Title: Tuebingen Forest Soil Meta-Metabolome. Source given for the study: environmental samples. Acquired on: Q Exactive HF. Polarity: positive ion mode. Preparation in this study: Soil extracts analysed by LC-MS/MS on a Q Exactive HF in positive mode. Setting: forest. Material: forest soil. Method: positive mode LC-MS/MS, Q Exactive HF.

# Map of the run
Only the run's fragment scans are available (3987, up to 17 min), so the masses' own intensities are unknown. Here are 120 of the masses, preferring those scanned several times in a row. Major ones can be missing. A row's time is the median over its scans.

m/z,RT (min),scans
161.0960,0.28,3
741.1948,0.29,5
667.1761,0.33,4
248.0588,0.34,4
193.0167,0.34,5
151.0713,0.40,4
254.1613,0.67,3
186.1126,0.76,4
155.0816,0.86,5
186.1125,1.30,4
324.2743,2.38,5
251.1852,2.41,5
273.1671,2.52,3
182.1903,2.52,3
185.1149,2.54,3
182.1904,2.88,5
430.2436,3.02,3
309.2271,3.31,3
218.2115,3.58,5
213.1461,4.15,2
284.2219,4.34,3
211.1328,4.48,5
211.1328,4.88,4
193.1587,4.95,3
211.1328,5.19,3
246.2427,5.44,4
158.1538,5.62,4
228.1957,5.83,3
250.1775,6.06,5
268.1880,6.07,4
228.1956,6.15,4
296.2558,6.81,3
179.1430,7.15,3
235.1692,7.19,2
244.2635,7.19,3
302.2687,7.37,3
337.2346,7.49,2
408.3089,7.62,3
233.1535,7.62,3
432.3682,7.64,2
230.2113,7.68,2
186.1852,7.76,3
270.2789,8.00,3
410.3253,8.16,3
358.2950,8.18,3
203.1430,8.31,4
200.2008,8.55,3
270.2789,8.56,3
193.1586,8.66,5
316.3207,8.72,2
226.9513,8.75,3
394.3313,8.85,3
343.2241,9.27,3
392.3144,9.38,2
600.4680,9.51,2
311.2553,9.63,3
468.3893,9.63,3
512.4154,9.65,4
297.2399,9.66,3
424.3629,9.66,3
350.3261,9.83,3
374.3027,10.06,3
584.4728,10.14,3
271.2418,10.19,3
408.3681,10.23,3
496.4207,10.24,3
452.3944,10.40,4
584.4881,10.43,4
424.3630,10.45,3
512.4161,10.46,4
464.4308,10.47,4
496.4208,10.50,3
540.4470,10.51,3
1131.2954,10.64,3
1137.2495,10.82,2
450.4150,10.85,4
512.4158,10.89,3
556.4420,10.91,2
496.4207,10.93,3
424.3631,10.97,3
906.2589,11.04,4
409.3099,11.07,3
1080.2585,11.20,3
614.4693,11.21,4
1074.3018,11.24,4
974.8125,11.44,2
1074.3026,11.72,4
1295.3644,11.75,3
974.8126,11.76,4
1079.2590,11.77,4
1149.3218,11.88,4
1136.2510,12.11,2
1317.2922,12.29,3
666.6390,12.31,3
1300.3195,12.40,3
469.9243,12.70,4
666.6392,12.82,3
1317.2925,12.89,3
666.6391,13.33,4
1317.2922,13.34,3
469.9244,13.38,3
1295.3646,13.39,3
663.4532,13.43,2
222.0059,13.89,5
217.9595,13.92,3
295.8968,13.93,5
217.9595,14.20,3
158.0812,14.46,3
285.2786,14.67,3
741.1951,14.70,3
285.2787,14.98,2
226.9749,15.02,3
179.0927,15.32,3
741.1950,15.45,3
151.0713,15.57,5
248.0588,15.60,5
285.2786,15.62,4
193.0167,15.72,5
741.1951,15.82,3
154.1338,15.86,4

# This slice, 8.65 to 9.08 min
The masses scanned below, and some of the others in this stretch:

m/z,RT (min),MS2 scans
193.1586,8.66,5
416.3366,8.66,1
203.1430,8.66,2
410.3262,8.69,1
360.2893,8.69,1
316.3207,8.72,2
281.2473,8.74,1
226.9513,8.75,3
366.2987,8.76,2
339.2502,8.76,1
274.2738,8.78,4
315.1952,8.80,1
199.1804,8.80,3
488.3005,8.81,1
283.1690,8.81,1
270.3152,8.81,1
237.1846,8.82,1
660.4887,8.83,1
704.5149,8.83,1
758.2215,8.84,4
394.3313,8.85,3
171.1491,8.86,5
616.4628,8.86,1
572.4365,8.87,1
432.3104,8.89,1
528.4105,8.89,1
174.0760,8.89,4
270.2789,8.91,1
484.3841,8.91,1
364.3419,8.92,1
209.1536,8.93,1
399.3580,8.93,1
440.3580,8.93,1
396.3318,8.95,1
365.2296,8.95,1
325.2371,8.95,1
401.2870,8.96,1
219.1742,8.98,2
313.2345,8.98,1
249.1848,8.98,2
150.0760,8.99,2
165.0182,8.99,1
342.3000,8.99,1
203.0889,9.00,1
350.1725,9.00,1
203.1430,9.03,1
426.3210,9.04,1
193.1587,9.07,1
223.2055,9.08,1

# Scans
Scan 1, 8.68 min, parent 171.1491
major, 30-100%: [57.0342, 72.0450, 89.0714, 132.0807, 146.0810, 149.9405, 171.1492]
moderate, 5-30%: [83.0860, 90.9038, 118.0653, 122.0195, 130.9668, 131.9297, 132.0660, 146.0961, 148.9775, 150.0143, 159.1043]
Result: C9H19N2O+; most likely C9H18N2O as [M+H]+. No structure assigned.

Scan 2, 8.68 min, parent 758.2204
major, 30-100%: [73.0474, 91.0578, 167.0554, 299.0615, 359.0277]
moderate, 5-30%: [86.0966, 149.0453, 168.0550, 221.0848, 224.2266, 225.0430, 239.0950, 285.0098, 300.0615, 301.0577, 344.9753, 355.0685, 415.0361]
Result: Likely siloxane background ion. (p = 0.95)

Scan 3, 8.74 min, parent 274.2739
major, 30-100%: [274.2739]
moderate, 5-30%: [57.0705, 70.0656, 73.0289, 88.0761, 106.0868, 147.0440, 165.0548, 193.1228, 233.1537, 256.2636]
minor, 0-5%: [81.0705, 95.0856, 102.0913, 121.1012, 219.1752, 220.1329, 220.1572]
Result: [M+H]+ of C16H35NO2; a weak lead is Lauryldiethanolamine, CCCCCCCCCCCCN(CCO)CCO or something close to it. (p = 0.58).
Fragment ions: 57.0705: C4H9+ | 70.0656: C4H8N+ | 73.0289: C3H5O2+ | 81.0705: C6H9+ | 88.0761: C4H10NO+ loss of C12H26O | 95.0856: C7H11+ | 102.0913: C5H12NO+ loss of C11H24O | 106.0868: C4H12NO2+ loss of C12H24 | 121.1012: C9H13+ | 256.2636: C16H34NO+ loss of H2O | 274.2739: C16H36NO2+ (precursor)

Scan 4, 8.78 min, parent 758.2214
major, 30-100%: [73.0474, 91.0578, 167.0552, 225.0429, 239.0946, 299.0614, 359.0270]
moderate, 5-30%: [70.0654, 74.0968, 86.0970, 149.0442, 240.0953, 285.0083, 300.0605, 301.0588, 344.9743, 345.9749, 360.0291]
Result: Likely siloxane background ion. (p = 0.95)

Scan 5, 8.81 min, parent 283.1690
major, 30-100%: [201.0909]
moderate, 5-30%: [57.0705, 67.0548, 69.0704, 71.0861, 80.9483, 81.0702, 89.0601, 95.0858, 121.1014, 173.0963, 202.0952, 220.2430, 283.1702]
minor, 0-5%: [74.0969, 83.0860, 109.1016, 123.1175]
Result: Best ion formula, uncertain: C19H23O2+. (p = 0.80).
Fragment ions: 57.0705: C4H9+ | 67.0548: C5H7+ | 69.0704: C5H9+ | 71.0861: C5H11+ | 81.0702: C6H9+ | 83.0860: C6H11+ | 95.0858: C7H11+ loss of C12H12O2 | 109.1016: C8H13+ loss of C11H10O2 | 121.1014: C9H13+ loss of C10H10O2 | 173.0963: C12H13O+ loss of C7H10O | 201.0909: C13H13O2+ loss of C6H10 | 283.1702: C19H23O2+ (precursor)

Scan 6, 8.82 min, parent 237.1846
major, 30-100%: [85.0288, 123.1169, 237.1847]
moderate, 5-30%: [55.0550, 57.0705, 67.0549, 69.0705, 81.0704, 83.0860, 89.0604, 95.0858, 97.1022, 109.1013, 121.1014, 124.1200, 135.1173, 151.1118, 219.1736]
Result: Ion formula C15H25O2+; adduct and structure open. (p = 1.00).
Fragment ions: 55.0550: C4H7+ loss of C11H18O2 | 57.0705: C4H9+ loss of C11H16O2 | 67.0549: C5H7+ loss of C10H18O2 | 69.0705: C5H9+ loss of C10H16O2 | 81.0704: C6H9+ loss of C9H16O2 | 83.0860: C6H11+ loss of C9H14O2 | 85.0288: C4H5O2+ loss of C11H20 | 95.0858: C7H11+ loss of C8H14O2 | 97.1022: C7H13+ loss of C8H12O2 | 109.1013: C8H13+ loss of C7H12O2 | 121.1014: C9H13+ loss of C6H12O2 | 123.1169: C9H15+ loss of C6H10O2 | 135.1173: C10H15+ loss of C5H10O2 | 151.1118: C10H15O+ loss of C5H10O | 237.1847: C15H25O2+ (precursor)

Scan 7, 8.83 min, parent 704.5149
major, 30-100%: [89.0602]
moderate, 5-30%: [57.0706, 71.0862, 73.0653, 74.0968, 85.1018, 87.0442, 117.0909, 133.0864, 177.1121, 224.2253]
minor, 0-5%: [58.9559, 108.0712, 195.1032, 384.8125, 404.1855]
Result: [M+NH4]+ of C34H70O13; a weak lead is CCCCCCCCCCOCCOCCOCCOCCOCCOCCOCCOCCOCCOCCOCCOCCO or something close to it. (p = 0.57). Likely class: Organooxygen compounds.
Fragment ions: 57.0706: C4H9+ | 71.0862: C5H11+ | 73.0653: C4H9O+ | 85.1018: C6H13+ | 87.0442: C4H7O2+ | 89.0602: C4H9O2+ | 117.0909: C6H13O2+ | 133.0864: C6H13O3+ | 177.1121: C8H17O4+

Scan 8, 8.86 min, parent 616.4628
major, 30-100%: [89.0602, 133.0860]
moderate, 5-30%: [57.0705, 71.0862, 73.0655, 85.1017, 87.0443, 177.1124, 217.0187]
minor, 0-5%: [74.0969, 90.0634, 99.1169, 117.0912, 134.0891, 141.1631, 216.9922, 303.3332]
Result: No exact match. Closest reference: Polidocanol, CCCCCCCCCCCCOCCOCCOCCOCCOCCOCCOCCOCCOCCO ([M+NH4]+ 600.4681), shifted by +15.9949 (+O). That gives C30H62O11 ([M+NH4]+). Most simply an extra oxygen (hydroxylated or oxidized form), position undetermined. The scaffold is a hypothesis.
Fragment ions: 57.0705: C4H9+ | 71.0862: C5H11+ | 73.0655: C4H9O+ | 85.1017: C6H13+ | 87.0443: C4H7O2+ | 89.0602: C4H9O2+ | 99.1169: C7H15+ | 117.0912: C6H13O2+ | 133.0860: C6H13O3+ | 177.1124: C8H17O4+

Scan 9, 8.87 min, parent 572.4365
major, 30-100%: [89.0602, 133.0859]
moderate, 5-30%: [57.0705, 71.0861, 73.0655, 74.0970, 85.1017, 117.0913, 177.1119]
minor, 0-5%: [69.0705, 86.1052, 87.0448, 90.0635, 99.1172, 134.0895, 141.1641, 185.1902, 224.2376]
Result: Ion formula C28H62NO10+; adduct and structure open. (p = 1.00).
Fragment ions: 57.0705: C4H9+ | 71.0861: C5H11+ | 73.0655: C4H9O+ | 85.1017: C6H13+ | 87.0448: C4H7O2+ | 89.0602: C4H9O2+ | 117.0913: C6H13O2+ | 133.0859: C6H13O3+ | 177.1119: C8H17O4+

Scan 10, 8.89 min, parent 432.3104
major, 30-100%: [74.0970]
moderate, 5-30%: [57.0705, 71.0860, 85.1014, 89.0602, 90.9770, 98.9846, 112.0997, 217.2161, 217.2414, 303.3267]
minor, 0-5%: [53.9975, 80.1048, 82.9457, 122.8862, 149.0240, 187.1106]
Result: Ion formula C26H42NO4+; adduct and structure open. (p = 0.97).
Fragment ions: 53.9975: C2NO+ | 57.0705: C4H9+ | 71.0860: C5H11+ | 74.0970: C4H12N+ | 85.1014: C6H13+ | 149.0240: C8H5O3+ | 217.2161: C13H29O2+

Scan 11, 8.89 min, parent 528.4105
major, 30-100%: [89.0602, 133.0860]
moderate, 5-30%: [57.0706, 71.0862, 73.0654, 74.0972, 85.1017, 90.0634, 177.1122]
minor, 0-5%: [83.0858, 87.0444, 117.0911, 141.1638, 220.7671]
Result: Likely CCCCCCCCCCOCCOCCOCCOCCOCCOCCOCCOCCO or a close isomer (C26H54O9, [M+NH4]+). (p = 0.70). Likely class: Organooxygen compounds.
Fragment ions: 57.0706: C4H9+ | 71.0862: C5H11+ | 73.0654: C4H9O+ | 85.1017: C6H13+ | 89.0602: C4H9O2+ | 133.0860: C6H13O3+ | 177.1122: C8H17O4+

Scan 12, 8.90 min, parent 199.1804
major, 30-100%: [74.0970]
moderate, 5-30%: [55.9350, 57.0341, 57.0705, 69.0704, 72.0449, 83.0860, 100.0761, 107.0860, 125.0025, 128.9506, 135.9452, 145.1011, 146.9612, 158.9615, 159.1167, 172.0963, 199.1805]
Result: C11H23N2O+; most likely C11H22N2O as [M+H]+. No structure assigned. (p = 0.94).
Chance of each structure for C11H22N2O [M+H]+: 3-cyclohexyl-1,1-diethylurea, CCN(CC)C(=O)NC1CCCCC1 0.45 | not listed 0.55
Fragment ions: 57.0341: C3H5O+ loss of C8H18N2 | 57.0705: C4H9+ loss of C7H14N2O | 69.0704: C5H9+ loss of C6H14N2O | 72.0449: C3H6NO+ loss of C8H17N | 74.0970: C4H12N+ loss of C7H11NO | 83.0860: C6H11+ loss of C5H12N2O | 100.0761: C5H10NO+ loss of C6H13N | 107.0860: C8H11+ | 199.1805: C11H23N2O+ (precursor)

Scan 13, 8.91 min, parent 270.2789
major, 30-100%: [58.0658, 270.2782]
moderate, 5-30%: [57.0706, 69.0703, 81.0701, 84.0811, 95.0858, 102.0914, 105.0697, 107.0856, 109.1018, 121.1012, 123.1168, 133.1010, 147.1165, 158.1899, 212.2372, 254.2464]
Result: Small ions: 102.0914 C5H12NO+, 84.0811 C5H10N+, 69.0703 C5H9+.

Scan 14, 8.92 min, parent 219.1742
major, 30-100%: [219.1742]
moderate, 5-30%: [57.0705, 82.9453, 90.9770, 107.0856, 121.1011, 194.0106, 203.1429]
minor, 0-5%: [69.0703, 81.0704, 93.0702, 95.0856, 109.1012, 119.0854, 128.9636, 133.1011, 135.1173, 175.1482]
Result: Ion formula C15H23O+; adduct and structure open. (p = 1.00).
Chance of each structure for C15H22O [M+H]+: beta-Sinensal, C=CC(=C)CCC=C(C)CCC=C(C)C=O 0.11 | not listed 0.89
Fragment ions: 57.0705: C4H9+ loss of C11H14O | 69.0703: C5H9+ loss of C10H14O | 81.0704: C6H9+ loss of C9H14O | 93.0702: C7H9+ loss of C8H14O | 95.0856: C7H11+ loss of C8H12O | 107.0856: C8H11+ loss of C7H12O | 109.1012: C8H13+ loss of C7H10O | 119.0854: C9H11+ loss of C6H12O | 121.1011: C9H13+ loss of C6H10O | 133.1011: C10H13+ loss of C5H10O | 135.1173: C10H15+ loss of C5H8O | 175.1482: C13H19+ loss of C2H4O | 203.1429: C14H19O+ loss of CH4 | 219.1742: C15H23O+ (precursor)

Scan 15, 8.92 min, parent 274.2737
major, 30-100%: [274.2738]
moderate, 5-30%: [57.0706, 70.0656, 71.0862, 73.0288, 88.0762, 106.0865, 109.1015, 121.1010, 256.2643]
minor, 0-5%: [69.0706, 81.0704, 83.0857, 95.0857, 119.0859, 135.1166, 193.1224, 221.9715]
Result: Ion formula C16H36NO2+; adduct and structure open. (p = 1.00).
Fragment ions: 57.0706: C4H9+ | 69.0706: C5H9+ | 71.0862: C5H11+ | 73.0288: C3H5O2+ | 81.0704: C6H9+ | 83.0857: C6H11+ | 95.0857: C7H11+ | 109.1015: C8H13+ | 121.1010: C9H13+ | 135.1166: C10H15+ | 256.2643: C16H34NO+ loss of H2O | 274.2738: C16H36NO2+ (precursor)

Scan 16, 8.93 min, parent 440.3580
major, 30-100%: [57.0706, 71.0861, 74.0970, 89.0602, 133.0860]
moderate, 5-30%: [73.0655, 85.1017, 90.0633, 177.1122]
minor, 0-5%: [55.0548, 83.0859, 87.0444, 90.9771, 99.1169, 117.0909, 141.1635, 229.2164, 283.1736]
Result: Ion formula C22H50NO7+; adduct and structure open. (p = 1.00). Likely class: Organooxygen compounds.
Fragment ions: 57.0706: C4H9+ | 71.0861: C5H11+ | 73.0655: C4H9O+ | 83.0859: C6H11+ | 85.1017: C6H13+ | 89.0602: C4H9O2+ | 133.0860: C6H13O3+ | 177.1122: C8H17O4+

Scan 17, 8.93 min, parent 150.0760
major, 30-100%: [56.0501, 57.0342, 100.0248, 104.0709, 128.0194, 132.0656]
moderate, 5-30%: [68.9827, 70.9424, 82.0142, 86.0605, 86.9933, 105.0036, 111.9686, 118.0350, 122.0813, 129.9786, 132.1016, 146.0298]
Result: C5H12NO4+; most likely C5H11NO4 as [M+H]+. No structure assigned. (p = 0.92).
Fragment ions: 56.0501: C3H6N+ loss of C2H6O4 | 57.0342: C3H5O+ loss of C2H7NO3 | 86.0605: C4H8NO+ loss of CH2O2 + H2O | 104.0709: C4H10NO2+ loss of CH2O2 | 122.0813: C4H12NO3+ loss of CO | 132.0656: C5H10NO3+ loss of H2O

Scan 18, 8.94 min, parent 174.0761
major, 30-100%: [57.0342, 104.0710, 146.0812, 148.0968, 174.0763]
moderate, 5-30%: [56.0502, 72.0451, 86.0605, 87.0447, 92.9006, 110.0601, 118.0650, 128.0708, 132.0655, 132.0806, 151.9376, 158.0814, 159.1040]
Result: Ion formula C7H12NO4+; adduct and structure open. (p = 0.98).
Fragment ions: 56.0502: C3H6N+ loss of C4H6O4 | 57.0342: C3H5O+ loss of C4H7NO3 | 72.0451: C3H6NO+ loss of C4H6O3 | 86.0605: C4H8NO+ loss of C3H4O3 | 87.0447: C4H7O2+ loss of C3H5NO2 | 104.0710: C4H10NO2+ loss of C3H2O2 | 110.0601: C6H8NO+ loss of CH2O2 + H2O | 128.0708: C6H10NO2+ loss of CH2O2 | 132.0655: C5H10NO3+ loss of C2H2O | 146.0812: C6H12NO3+ loss of CO | 174.0763: C7H12NO4+ (precursor)

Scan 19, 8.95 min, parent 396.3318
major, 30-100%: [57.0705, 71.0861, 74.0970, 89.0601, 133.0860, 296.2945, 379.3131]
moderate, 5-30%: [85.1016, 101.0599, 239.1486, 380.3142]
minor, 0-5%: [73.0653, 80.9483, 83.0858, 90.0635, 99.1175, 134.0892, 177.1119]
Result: Ion formula C20H46NO6+; adduct and structure open. (p = 0.95). Likely class: Organooxygen compounds.
Fragment ions: 57.0705: C4H9+ | 71.0861: C5H11+ | 73.0653: C4H9O+ | 85.1016: C6H13+ | 89.0601: C4H9O2+ | 101.0599: C5H9O2+ | 133.0860: C6H13O3+ | 177.1119: C8H17O4+ | 239.1486: C10H23O6+ loss of C10H23N

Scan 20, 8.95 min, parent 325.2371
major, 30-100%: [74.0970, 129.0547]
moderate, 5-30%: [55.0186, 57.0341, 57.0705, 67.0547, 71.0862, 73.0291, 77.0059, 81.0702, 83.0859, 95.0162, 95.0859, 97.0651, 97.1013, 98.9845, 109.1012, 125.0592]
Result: Best ion formula, uncertain: C19H33O4+. (p = 0.83).
Fragment ions: 55.0186: C3H3O+ | 57.0341: C3H5O+ | 57.0705: C4H9+ | 67.0547: C5H7+ | 71.0862: C5H11+ | 73.0291: C3H5O2+ | 81.0702: C6H9+ | 83.0859: C6H11+ | 95.0859: C7H11+ | 97.0651: C6H9O+ | 97.1013: C7H13+ | 109.1012: C8H13+ | 125.0592: C7H9O2+ | 129.0547: C6H9O3+ loss of C13H24O

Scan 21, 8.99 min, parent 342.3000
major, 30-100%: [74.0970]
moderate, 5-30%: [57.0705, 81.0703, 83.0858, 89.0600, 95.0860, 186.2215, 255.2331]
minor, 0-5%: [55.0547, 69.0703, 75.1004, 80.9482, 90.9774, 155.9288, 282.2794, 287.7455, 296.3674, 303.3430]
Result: Ion formula C20H40NO3+; adduct and structure open. (p = 1.00).
Fragment ions: 57.0705: C4H9+ | 69.0703: C5H9+ | 74.0970: C4H12N+ | 81.0703: C6H9+ | 83.0858: C6H11+ | 95.0860: C7H11+ | 186.2215: C12H28N+ loss of C8H12O3 | 255.2331: C16H31O2+ loss of C4H9NO

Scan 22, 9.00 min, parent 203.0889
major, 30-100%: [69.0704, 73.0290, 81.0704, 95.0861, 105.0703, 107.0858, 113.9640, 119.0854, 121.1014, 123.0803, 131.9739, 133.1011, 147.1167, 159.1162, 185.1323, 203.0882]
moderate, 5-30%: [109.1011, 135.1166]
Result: Small ions: 105.0703 C8H9+.

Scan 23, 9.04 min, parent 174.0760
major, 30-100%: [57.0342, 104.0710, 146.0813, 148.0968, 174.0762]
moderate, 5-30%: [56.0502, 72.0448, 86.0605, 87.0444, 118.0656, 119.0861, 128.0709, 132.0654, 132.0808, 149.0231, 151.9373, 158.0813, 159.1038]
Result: Ion formula C7H12NO4+; adduct and structure open. (p = 0.98).
Fragment ions: 56.0502: C3H6N+ loss of C4H6O4 | 57.0342: C3H5O+ loss of C4H7NO3 | 72.0448: C3H6NO+ loss of C4H6O3 | 86.0605: C4H8NO+ loss of C3H4O3 | 87.0444: C4H7O2+ loss of C3H5NO2 | 104.0710: C4H10NO2+ loss of C3H2O2 | 128.0709: C6H10NO2+ loss of CH2O2 | 132.0654: C5H10NO3+ loss of C2H2O | 146.0813: C6H12NO3+ loss of CO | 174.0762: C7H12NO4+ (precursor)

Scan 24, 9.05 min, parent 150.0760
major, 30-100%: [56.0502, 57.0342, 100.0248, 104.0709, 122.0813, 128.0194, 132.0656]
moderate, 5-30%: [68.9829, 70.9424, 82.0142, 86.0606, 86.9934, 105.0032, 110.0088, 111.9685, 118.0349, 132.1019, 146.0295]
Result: C5H12NO4+; most likely C5H11NO4 as [M+H]+. No structure assigned. (p = 0.92).
Fragment ions: 56.0502: C3H6N+ loss of C2H6O4 | 57.0342: C3H5O+ loss of C2H7NO3 | 86.0606: C4H8NO+ loss of CH2O2 + H2O | 104.0709: C4H10NO2+ loss of CH2O2 | 122.0813: C4H12NO3+ loss of CO | 132.0656: C5H10NO3+ loss of H2O

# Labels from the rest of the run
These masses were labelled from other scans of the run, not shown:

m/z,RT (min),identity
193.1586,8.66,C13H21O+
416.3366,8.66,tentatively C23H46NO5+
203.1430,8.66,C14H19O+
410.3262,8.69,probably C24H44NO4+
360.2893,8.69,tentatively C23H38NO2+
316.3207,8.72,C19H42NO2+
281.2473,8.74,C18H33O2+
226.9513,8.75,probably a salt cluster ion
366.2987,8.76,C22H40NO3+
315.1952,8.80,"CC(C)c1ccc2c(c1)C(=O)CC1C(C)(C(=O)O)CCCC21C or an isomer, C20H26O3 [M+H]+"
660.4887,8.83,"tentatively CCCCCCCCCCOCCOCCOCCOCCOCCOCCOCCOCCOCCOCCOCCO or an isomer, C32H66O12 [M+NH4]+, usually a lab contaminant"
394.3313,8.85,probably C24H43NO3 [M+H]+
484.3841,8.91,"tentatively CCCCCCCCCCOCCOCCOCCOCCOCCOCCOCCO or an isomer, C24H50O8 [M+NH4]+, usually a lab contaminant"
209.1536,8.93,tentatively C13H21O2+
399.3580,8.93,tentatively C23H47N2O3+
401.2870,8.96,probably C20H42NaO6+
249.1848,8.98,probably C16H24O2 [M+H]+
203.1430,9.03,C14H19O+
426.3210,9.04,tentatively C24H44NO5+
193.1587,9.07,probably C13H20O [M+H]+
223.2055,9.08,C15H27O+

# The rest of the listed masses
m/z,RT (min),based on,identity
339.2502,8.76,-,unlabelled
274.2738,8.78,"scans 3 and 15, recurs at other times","tentatively Lauryldiethanolamine or an isomer, C16H35NO2 [M+H]+, usually a lab contaminant (perhaps background, or a peak's tail)"
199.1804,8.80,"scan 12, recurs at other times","probably C11H22N2O [M+H]+ (perhaps background, or a peak's tail)"
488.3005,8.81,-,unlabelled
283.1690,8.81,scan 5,tentatively C19H23O2+
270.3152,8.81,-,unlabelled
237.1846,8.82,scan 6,C15H25O2+
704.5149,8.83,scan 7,"tentatively CCCCCCCCCCOCCOCCOCCOCCOCCOCCOCCOCCOCCOCCOCCOCCO or an isomer, C34H70O13 [M+NH4]+, usually a lab contaminant"
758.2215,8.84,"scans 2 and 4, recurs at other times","probably a siloxane background ion (perhaps background, or a peak's tail)"
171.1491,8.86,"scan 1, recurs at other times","probably C9H18N2O [M+H]+ (perhaps background, or a peak's tail)"
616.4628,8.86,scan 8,"probably C30H62O11 [M+NH4]+, in a PEG-type series, so probably a contaminant"
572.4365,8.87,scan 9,"C28H62NO10+, in a PEG-type series, so probably a contaminant"
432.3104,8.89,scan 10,C26H42NO4+
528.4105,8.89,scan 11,"likely CCCCCCCCCCOCCOCCOCCOCCOCCOCCOCCOCCO or an isomer, C26H54O9 [M+NH4]+, usually a lab contaminant"
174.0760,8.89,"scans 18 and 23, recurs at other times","C7H12NO4+ (perhaps background, or a peak's tail)"
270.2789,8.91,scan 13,unlabelled
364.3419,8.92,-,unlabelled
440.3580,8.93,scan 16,"C22H50NO7+, in a PEG-type series, so probably a contaminant"
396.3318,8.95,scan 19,"C20H46NO6+, in a PEG-type series, so probably a contaminant"
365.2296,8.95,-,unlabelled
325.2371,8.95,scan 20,tentatively C19H33O4+
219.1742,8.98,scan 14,C15H23O+
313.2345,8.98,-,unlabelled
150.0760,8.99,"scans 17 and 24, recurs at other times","probably C5H11NO4 [M+H]+ (perhaps background, or a peak's tail)"
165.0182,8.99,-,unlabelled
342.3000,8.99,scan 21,C20H40NO3+
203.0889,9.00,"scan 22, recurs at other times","unlabelled (perhaps background, or a peak's tail)"
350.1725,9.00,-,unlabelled